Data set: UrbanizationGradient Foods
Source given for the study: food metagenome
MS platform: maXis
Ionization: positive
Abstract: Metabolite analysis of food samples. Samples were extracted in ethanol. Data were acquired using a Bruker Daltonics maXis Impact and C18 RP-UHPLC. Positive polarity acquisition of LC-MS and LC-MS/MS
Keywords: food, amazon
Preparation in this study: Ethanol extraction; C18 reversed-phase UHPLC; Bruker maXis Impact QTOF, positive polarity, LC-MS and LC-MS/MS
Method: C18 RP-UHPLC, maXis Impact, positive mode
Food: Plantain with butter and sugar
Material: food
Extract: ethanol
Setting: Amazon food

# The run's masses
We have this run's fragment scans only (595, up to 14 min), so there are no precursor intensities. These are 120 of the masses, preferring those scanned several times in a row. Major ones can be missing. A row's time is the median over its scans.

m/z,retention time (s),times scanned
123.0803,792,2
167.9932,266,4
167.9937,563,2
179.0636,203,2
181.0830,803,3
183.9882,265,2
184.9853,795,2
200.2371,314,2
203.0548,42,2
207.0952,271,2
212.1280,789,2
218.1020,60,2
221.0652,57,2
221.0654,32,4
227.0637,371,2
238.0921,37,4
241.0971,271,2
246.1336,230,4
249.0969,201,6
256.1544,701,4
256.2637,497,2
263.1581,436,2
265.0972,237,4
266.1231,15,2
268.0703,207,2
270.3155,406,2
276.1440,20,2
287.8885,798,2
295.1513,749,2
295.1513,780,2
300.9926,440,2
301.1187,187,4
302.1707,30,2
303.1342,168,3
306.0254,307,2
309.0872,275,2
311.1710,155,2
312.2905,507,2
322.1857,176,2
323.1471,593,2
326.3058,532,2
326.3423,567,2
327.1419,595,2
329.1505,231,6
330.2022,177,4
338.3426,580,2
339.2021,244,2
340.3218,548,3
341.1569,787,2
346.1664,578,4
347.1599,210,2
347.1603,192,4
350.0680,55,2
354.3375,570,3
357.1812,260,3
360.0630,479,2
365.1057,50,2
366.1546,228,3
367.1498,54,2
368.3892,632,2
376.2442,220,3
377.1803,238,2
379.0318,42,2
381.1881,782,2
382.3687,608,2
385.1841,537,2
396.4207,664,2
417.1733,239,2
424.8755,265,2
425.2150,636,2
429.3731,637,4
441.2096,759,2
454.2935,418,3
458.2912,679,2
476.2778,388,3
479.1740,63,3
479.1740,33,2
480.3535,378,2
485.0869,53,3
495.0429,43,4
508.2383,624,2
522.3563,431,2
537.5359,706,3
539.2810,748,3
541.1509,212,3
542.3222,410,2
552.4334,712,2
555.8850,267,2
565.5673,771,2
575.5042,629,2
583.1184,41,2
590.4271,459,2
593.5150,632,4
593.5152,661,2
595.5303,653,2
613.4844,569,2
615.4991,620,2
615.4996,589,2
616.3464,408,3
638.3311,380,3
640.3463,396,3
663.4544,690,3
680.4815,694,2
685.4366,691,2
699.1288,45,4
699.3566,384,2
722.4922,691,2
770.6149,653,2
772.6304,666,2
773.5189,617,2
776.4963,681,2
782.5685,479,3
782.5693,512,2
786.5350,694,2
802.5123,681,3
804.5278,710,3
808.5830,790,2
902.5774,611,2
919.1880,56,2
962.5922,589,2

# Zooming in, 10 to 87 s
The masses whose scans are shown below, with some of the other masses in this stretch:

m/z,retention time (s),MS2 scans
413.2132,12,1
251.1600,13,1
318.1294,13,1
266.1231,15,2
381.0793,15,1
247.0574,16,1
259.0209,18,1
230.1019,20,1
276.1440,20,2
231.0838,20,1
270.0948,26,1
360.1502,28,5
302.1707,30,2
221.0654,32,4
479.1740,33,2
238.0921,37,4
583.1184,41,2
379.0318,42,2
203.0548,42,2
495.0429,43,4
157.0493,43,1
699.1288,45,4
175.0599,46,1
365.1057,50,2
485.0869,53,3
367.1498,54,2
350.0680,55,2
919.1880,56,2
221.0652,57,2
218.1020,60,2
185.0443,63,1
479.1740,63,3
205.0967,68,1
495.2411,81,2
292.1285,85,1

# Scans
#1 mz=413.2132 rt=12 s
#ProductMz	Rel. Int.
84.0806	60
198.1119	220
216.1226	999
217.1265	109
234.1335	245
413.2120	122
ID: Fragment formulas: 234.1335 C10H20NO5+, 216.1226 C10H18NO4+, 198.1119 C10H16NO3+, 84.0806 C5H10N+. C16H33N2O10+; most likely C16H32N2O10 as [M+H]+. No structure assigned. (p = 0.96).
Possible structures for C16H32N2O10 [M+H]+ (probability): O=C(CNCCCCNCC(=O)C(O)C(O)C(O)CO)C(O)C(O)C(O)CO (in silico): 6%; OC1COC(O)(CNCCCCNCC2(O)OCC(O)C(O)C2O)C(O)C1O (in silico): 5%; none of these: 89%

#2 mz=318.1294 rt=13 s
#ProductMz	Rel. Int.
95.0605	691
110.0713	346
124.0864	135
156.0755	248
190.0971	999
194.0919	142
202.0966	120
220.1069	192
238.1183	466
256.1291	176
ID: Assigned ions: 238.1183 C11H16N3O3+, 190.0971 C10H12N3O+, 95.0605 C5H7N2+. C12H20N3O7+; most likely C12H19N3O7 as [M+H]+. No structure assigned. (p = 0.96).
Possible structures for C12H19N3O7 [M+H]+ (probability): <small>D</small>-Fructose-<small>L</small>-histidine, O=C(O)C(Cc1cnc[nH]1)NCC(=O)C(O)C(O)C(O)CO: 20%; N-(1-Deoxy-1-fructosyl)histidine, O=C(O)C(Cc1c[nH]cn1)NCC1(O)OC(CO)C(O)C1O: 12%; O=C(O)C(Cc1cnc[nH]1)NCC1(O)OCC(O)C(O)C1O: 5%; none of these: 63%

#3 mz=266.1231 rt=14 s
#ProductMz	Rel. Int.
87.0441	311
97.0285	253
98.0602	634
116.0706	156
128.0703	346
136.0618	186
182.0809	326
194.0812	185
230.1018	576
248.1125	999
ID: Composition C10H20NO7+; not identified further. (p = 1.00)

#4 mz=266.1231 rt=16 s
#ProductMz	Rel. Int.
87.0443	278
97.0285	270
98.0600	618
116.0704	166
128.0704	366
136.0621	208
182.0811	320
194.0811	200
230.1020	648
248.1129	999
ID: Composition C10H20NO7+; not identified further. (p = 1.00)

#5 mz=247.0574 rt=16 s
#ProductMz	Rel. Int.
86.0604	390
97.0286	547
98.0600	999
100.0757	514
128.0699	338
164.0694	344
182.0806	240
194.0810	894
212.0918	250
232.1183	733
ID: Low-mass fragments fit 97.0286 C5H5O2+, 86.0604 C4H8NO+. No confident formula. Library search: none.

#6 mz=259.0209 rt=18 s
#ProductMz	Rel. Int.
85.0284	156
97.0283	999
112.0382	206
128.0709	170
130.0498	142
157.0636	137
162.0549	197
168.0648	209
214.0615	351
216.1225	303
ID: Low-mass fragments fit 130.0498 C5H8NO3+, 85.0284 C4H5O2+. No confident formula. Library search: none.

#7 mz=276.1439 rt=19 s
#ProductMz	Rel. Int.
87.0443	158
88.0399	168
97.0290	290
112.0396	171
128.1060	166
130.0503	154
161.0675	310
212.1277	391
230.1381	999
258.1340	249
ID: Composition C12H22NO6+; not identified further. (p = 1.00) Likely class: Carboxylic acids and derivatives.

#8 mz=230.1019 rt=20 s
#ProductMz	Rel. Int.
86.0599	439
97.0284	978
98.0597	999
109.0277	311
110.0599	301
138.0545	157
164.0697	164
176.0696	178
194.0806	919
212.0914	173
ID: Fragment formulas: 98.0597 C5H8NO+, 97.0284 C5H5O2+. Composition C10H16NO5+; not identified further. (p = 0.99)

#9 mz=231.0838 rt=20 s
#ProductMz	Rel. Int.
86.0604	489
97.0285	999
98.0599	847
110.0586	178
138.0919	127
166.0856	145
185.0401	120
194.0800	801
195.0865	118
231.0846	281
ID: Low-mass fragments fit 86.0604 C4H8NO+. No confident formula. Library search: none.

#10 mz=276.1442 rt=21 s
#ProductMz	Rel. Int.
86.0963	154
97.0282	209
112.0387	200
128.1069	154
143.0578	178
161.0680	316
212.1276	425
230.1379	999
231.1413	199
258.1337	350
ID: Peaks explained: 258.1337 C12H20NO5+, 230.1379 C11H20NO4+, 212.1276 C11H18NO3+, 112.0387 C5H6NO2+, 97.0282 C5H5O2+, 86.0963 C5H12N+. Composition C12H22NO6+; not identified further. (p = 1.00)

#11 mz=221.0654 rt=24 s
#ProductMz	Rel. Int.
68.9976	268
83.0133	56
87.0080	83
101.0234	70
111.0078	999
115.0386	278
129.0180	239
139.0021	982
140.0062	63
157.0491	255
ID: C8H13O7+; most likely C8H12O7 as [M+H]+. No structure assigned. (p = 1.00).
Possible structures for C8H12O7 [M+H]+ (probability): 2-(2-ethoxy-2-oxoethyl)-2-hydroxybutanedioic acid, CCOC(=O)CC(O)(CC(=O)O)C(=O)O: 40%; Citronensauredimethylester, COC(=O)CC(O)(CC(=O)OC)C(=O)O: 4%; 3-ethoxycarbonyl-3-hydroxypentanedioic acid, CCOC(=O)C(O)(CC(=O)O)CC(=O)O: 3%; none of these: 53%

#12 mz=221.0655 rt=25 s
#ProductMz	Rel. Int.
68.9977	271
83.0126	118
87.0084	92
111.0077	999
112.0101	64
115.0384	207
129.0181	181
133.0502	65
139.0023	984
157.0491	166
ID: Fragment formulas: 111.0077 C5H3O3+, 68.9977 C3HO2+. C8H13O7+; most likely C8H12O7 as [M+H]+. No structure assigned. (p = 1.00). Likely class: Carboxylic acids and derivatives.
Possible structures for C8H12O7 [M+H]+ (probability): 2-(2-ethoxy-2-oxoethyl)-2-hydroxybutanedioic acid, CCOC(=O)CC(O)(CC(=O)O)C(=O)O: 40%; Citronensauredimethylester, COC(=O)CC(O)(CC(=O)OC)C(=O)O: 4%; 3-ethoxycarbonyl-3-hydroxypentanedioic acid, CCOC(=O)C(O)(CC(=O)O)CC(=O)O: 3%; none of these: 53%

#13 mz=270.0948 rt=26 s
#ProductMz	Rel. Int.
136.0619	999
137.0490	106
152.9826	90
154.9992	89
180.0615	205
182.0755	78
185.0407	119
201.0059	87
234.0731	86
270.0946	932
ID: No confident formula. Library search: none.

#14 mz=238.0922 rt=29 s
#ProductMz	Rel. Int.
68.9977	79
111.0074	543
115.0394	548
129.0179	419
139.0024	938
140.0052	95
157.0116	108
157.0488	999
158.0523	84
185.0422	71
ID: Peaks explained: 157.0488 C7H9O4+, 115.0394 C5H7O3+, 111.0074 C5H3O3+. C8H16NO7+; most likely C8H12O7 as [M+NH4]+. No structure assigned. (p = 0.98).
Possible structures for C8H12O7 [M+NH4]+ (probability): 2-(2-ethoxy-2-oxoethyl)-2-hydroxybutanedioic acid, CCOC(=O)CC(O)(CC(=O)O)C(=O)O: 24%; 3-ethoxycarbonyl-3-hydroxypentanedioic acid, CCOC(=O)C(O)(CC(=O)O)CC(=O)O: 6%; none of these: 70%

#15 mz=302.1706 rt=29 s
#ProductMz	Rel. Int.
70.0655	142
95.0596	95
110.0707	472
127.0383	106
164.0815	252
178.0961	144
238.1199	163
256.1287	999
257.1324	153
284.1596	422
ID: Losses from the precursor: H2O to 284.1596, C2H6O to 256.1287. Low-mass fragments fit 110.0707 C5H8N3+, 95.0596 C5H7N2+, 70.0655 C4H8N+. Tentative formulas, best first: C13H24N3O5+, score 0.32. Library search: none.

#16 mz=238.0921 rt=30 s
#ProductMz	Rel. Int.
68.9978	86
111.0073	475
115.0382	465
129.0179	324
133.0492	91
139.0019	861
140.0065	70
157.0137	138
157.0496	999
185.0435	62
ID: C8H16NO7+; most likely C8H12O7 as [M+NH4]+. No structure assigned. (p = 0.99).
Possible structures for C8H12O7 [M+NH4]+ (probability): 2-(2-ethoxy-2-oxoethyl)-2-hydroxybutanedioic acid, CCOC(=O)CC(O)(CC(=O)O)C(=O)O: 24%; 3-ethoxycarbonyl-3-hydroxypentanedioic acid, CCOC(=O)C(O)(CC(=O)O)CC(=O)O: 6%; none of these: 70%

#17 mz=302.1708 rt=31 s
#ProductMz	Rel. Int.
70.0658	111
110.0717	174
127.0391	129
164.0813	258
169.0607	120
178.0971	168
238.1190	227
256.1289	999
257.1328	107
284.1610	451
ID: Fragments: 284.1610 C13H22N3O4+, 256.1289 C11H18N3O4+. Best formula C13H23N3O5 as [M+H]+; not identified further.

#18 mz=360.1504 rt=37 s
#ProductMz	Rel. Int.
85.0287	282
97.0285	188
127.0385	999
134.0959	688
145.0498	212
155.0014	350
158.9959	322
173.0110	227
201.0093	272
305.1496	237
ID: Fragment formulas: 127.0385 C6H7O3+, 85.0287 C4H5O2+. Composition C12H26NO11+; not identified further. (p = 0.99)

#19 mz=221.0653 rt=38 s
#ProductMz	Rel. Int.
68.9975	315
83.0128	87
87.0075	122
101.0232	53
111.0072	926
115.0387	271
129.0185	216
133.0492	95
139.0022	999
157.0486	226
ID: C8H13O7+; most likely C8H12O7 as [M+H]+. No structure assigned. (p = 1.00).
Possible structures for C8H12O7 [M+H]+ (probability): 2-(2-ethoxy-2-oxoethyl)-2-hydroxybutanedioic acid, CCOC(=O)CC(O)(CC(=O)O)C(=O)O: 40%; Citronensauredimethylester, COC(=O)CC(O)(CC(=O)OC)C(=O)O: 4%; 3-ethoxycarbonyl-3-hydroxypentanedioic acid, CCOC(=O)C(O)(CC(=O)O)CC(=O)O: 3%; none of these: 53%

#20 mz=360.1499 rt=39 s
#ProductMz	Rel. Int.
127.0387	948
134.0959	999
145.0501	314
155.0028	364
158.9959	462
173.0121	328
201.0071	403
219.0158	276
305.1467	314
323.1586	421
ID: Composition C12H26NO11+; not identified further.

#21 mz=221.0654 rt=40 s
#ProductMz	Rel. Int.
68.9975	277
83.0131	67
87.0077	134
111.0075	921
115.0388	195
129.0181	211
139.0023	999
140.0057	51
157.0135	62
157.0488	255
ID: C8H13O7+; most likely C8H12O7 as [M+H]+. No structure assigned. (p = 1.00).
Possible structures for C8H12O7 [M+H]+ (probability): 2-(2-ethoxy-2-oxoethyl)-2-hydroxybutanedioic acid, CCOC(=O)CC(O)(CC(=O)O)C(=O)O: 40%; Citronensauredimethylester, COC(=O)CC(O)(CC(=O)OC)C(=O)O: 4%; 3-ethoxycarbonyl-3-hydroxypentanedioic acid, CCOC(=O)C(O)(CC(=O)O)CC(=O)O: 3%; none of these: 53%

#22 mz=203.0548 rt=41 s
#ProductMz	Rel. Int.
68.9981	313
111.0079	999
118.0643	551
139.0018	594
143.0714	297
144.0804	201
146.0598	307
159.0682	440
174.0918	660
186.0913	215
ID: Ion formula probably C8H11O6+. Much of the strong signal is not assigned to this ion.

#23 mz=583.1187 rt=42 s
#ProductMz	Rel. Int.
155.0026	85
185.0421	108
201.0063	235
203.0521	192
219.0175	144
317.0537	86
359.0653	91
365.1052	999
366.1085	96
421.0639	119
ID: Losses from the precursor: C6H10O5 to 421.0639. No confident formula. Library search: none.

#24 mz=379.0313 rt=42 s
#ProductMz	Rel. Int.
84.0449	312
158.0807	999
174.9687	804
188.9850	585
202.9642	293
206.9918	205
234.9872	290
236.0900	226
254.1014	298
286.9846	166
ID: Low-mass fragments fit 84.0449 C4H6NO+. No confident formula. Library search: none.

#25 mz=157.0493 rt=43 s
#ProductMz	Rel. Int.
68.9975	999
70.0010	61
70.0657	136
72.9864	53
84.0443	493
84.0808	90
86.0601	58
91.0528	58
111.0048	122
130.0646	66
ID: Low-mass fragments fit 84.0443 C4H6NO+. No confident formula. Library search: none.

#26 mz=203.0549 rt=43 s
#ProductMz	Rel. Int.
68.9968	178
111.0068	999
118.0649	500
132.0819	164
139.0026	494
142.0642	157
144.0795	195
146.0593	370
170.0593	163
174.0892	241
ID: Ion formula probably C8H11O6+. A better scan would help confirm this. Much of the strong signal is not assigned to this ion.

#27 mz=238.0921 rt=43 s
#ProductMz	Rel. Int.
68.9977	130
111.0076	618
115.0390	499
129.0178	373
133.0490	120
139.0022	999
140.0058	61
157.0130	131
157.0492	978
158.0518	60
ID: C8H16NO7+; most likely C8H12O7 as [M+NH4]+. No structure assigned. (p = 1.00).
Possible structures for C8H12O7 [M+NH4]+ (probability): 2-(2-ethoxy-2-oxoethyl)-2-hydroxybutanedioic acid, CCOC(=O)CC(O)(CC(=O)O)C(=O)O: 24%; 3-ethoxycarbonyl-3-hydroxypentanedioic acid, CCOC(=O)C(O)(CC(=O)O)CC(=O)O: 6%; none of these: 70%

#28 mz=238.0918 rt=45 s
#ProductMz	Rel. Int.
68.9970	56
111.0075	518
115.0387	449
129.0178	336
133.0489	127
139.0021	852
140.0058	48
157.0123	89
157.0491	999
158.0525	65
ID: Fragments: 157.0491 C7H9O4+, 111.0075 C5H3O3+. C8H16NO7+; most likely C8H12O7 as [M+NH4]+. No structure assigned. (p = 1.00).
Possible structures for C8H12O7 [M+NH4]+ (probability): 2-(2-ethoxy-2-oxoethyl)-2-hydroxybutanedioic acid, CCOC(=O)CC(O)(CC(=O)O)C(=O)O: 24%; 3-ethoxycarbonyl-3-hydroxypentanedioic acid, CCOC(=O)C(O)(CC(=O)O)CC(=O)O: 6%; none of these: 70%

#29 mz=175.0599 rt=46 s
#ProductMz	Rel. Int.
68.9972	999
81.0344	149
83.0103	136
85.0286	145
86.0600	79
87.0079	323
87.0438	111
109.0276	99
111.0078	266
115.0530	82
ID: C7H11O5+; most likely C7H10O5 as [M+H]+. No structure assigned. (p = 0.82).
Possible structures for C7H10O5 [M+H]+ (probability): dimethyl 3-oxopentanedioate, COC(=O)CC(=O)CC(=O)OC: 29%; dimethyl (Z)-3-hydroxypent-2-enedioate, COC(=O)C=C(O)CC(=O)OC: 5%; none of these: 66%

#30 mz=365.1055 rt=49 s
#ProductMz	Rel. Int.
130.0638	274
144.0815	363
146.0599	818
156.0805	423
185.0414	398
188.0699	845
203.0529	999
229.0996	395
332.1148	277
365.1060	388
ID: Losses from the precursor: C6H10O5 to 203.0529, C6H12O6 to 185.0414. Low-mass fragments fit 156.0805 C11H10N+, 144.0815 C10H10N+. No confident formula. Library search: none.

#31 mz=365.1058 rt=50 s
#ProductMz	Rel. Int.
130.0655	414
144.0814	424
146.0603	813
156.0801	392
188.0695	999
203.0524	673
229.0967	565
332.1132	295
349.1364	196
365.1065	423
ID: Losses from the precursor: C6H10O5 to 203.0524. Low-mass fragments fit 156.0801 C11H10N+, 144.0814 C10H10N+, 130.0655 C9H8N+. No confident formula. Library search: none.

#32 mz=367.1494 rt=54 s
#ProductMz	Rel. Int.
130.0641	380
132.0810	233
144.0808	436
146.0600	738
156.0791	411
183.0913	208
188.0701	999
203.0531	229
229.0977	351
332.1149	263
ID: Tentative: 1-beta-D-Glucopyranosyl-L-tryptophan (C17H22N2O7, [M+H]+), NC(Cc1cn(C2OC(CO)C(O)C(O)C2O)c2ccccc12)C(=O)O, or a close isomer.

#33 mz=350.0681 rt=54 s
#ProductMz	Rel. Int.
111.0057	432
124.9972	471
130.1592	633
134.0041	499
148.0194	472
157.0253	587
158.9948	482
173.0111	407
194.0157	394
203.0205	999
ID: Low-mass fragments fit 130.1592 C8H20N+. No confident formula. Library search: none.

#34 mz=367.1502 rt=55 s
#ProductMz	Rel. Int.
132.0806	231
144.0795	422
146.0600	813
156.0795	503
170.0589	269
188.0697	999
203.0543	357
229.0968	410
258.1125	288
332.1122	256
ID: Losses from the precursor: H2O + NH3 to 332.1122. Tentatively 1-beta-D-Glucopyranosyl-L-tryptophan, NC(Cc1cn(C2OC(CO)C(O)C(O)C2O)c2ccccc12)C(=O)O (C17H22N2O7, [M+H]+). (p = 0.69).
Possible structures for C17H22N2O7 [M+H]+ (probability): 1-beta-D-Glucopyranosyl-L-tryptophan, NC(Cc1cn(C2OC(CO)C(O)C(O)C2O)c2ccccc12)C(=O)O: 69%; Tryptophan 2-C-mannoside, NC(Cc1c(C2OC(CO)C(O)C(O)C2O)[nH]c2ccccc12)C(=O)O: 9%; none of these: 22%

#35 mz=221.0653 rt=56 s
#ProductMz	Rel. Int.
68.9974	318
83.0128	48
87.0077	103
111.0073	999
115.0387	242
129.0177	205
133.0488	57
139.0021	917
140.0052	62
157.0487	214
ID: Peaks explained: 111.0073 C5H3O3+, 68.9974 C3HO2+. C8H13O7+; most likely C8H12O7 as [M+H]+. No structure assigned. (p = 1.00).
Possible structures for C8H12O7 [M+H]+ (probability): 2-(2-ethoxy-2-oxoethyl)-2-hydroxybutanedioic acid, CCOC(=O)CC(O)(CC(=O)O)C(=O)O: 40%; Citronensauredimethylester, COC(=O)CC(O)(CC(=O)OC)C(=O)O: 4%; 3-ethoxycarbonyl-3-hydroxypentanedioic acid, CCOC(=O)C(O)(CC(=O)O)CC(=O)O: 3%; none of these: 53%

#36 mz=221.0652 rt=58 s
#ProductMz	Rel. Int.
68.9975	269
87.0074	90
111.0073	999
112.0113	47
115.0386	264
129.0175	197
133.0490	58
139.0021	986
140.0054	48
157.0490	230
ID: C8H13O7+; most likely C8H12O7 as [M+H]+. No structure assigned. (p = 1.00). Likely class: Carboxylic acids and derivatives.
Possible structures for C8H12O7 [M+H]+ (probability): 2-(2-ethoxy-2-oxoethyl)-2-hydroxybutanedioic acid, CCOC(=O)CC(O)(CC(=O)O)C(=O)O: 40%; Citronensauredimethylester, COC(=O)CC(O)(CC(=O)OC)C(=O)O: 4%; 3-ethoxycarbonyl-3-hydroxypentanedioic acid, CCOC(=O)C(O)(CC(=O)O)CC(=O)O: 3%; none of these: 53%

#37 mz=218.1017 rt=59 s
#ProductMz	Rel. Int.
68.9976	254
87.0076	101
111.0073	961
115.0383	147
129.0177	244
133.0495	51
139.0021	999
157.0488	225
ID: Low-mass fragments fit 115.0383 C5H7O3+, 87.0076 C3H3O3+. No confident formula. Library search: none.

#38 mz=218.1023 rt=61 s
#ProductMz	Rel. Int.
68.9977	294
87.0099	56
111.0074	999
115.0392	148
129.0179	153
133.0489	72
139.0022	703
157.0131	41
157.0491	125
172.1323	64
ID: Low-mass fragments fit 115.0392 C5H7O3+. No confident formula. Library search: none.

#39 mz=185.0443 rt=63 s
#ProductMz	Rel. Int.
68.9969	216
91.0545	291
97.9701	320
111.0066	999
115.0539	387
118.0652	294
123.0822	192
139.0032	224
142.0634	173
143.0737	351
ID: Losses from the precursor: C2H6O to 139.0032. Ion formula probably C8H9O5+. This spectrum alone may not be enough to confirm it. Much of the strong signal is not assigned to this ion.

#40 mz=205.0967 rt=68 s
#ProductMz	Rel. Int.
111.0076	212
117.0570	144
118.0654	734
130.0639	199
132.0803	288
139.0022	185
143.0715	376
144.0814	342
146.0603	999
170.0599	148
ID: Peaks explained: 146.0603 C9H8NO+, 144.0814 C10H10N+, 118.0654 C8H8N+. [M+H]+, C11H12N2O2, NC(Cc1c[nH]c2ccccc12)C(=O)O, Tryptophan [level 2]

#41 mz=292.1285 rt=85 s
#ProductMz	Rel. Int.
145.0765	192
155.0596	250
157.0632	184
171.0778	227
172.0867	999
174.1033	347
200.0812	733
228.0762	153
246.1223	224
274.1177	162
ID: C14H18N3O4+; most likely C14H17N3O4 as [M+H]+. No structure assigned. (p = 0.94)

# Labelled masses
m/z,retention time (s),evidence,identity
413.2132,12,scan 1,probably C16H32N2O10 [M+H]+
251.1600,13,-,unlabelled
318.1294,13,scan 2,probably C12H19N3O7 [M+H]+
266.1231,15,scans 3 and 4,C10H20NO7+
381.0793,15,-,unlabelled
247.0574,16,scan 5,unlabelled
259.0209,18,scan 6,unlabelled
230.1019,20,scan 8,C10H16NO5+
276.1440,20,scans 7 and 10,C12H22NO6+
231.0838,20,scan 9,unlabelled
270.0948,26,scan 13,unlabelled
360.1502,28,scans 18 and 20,C12H26NO11+
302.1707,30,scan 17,probably C13H23N3O5 [M+H]+
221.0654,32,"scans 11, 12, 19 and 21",probably C8H12O7 [M+H]+
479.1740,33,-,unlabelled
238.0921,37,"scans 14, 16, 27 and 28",probably C8H12O7 [M+NH4]+
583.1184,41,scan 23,unlabelled
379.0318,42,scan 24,unlabelled
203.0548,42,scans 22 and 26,tentatively C8H11O6+ (the spectrum may be mixed)
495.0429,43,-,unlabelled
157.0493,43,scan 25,unlabelled
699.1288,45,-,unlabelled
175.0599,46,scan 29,probably C7H10O5 [M+H]+
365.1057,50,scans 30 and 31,unlabelled
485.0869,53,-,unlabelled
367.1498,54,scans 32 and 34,"tentatively 1-beta-D-Glucopyranosyl-L-tryptophan or an isomer, C17H22N2O7 [M+H]+"
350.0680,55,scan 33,unlabelled
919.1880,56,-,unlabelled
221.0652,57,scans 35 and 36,probably C8H12O7 [M+H]+
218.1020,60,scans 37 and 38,unlabelled
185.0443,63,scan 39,tentatively C8H9O5+ (the spectrum may be mixed)
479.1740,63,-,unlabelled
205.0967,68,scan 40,"putatively Tryptophan, C11H12N2O2 [M+H]+"
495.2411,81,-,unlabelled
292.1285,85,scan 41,probably C14H17N3O4 [M+H]+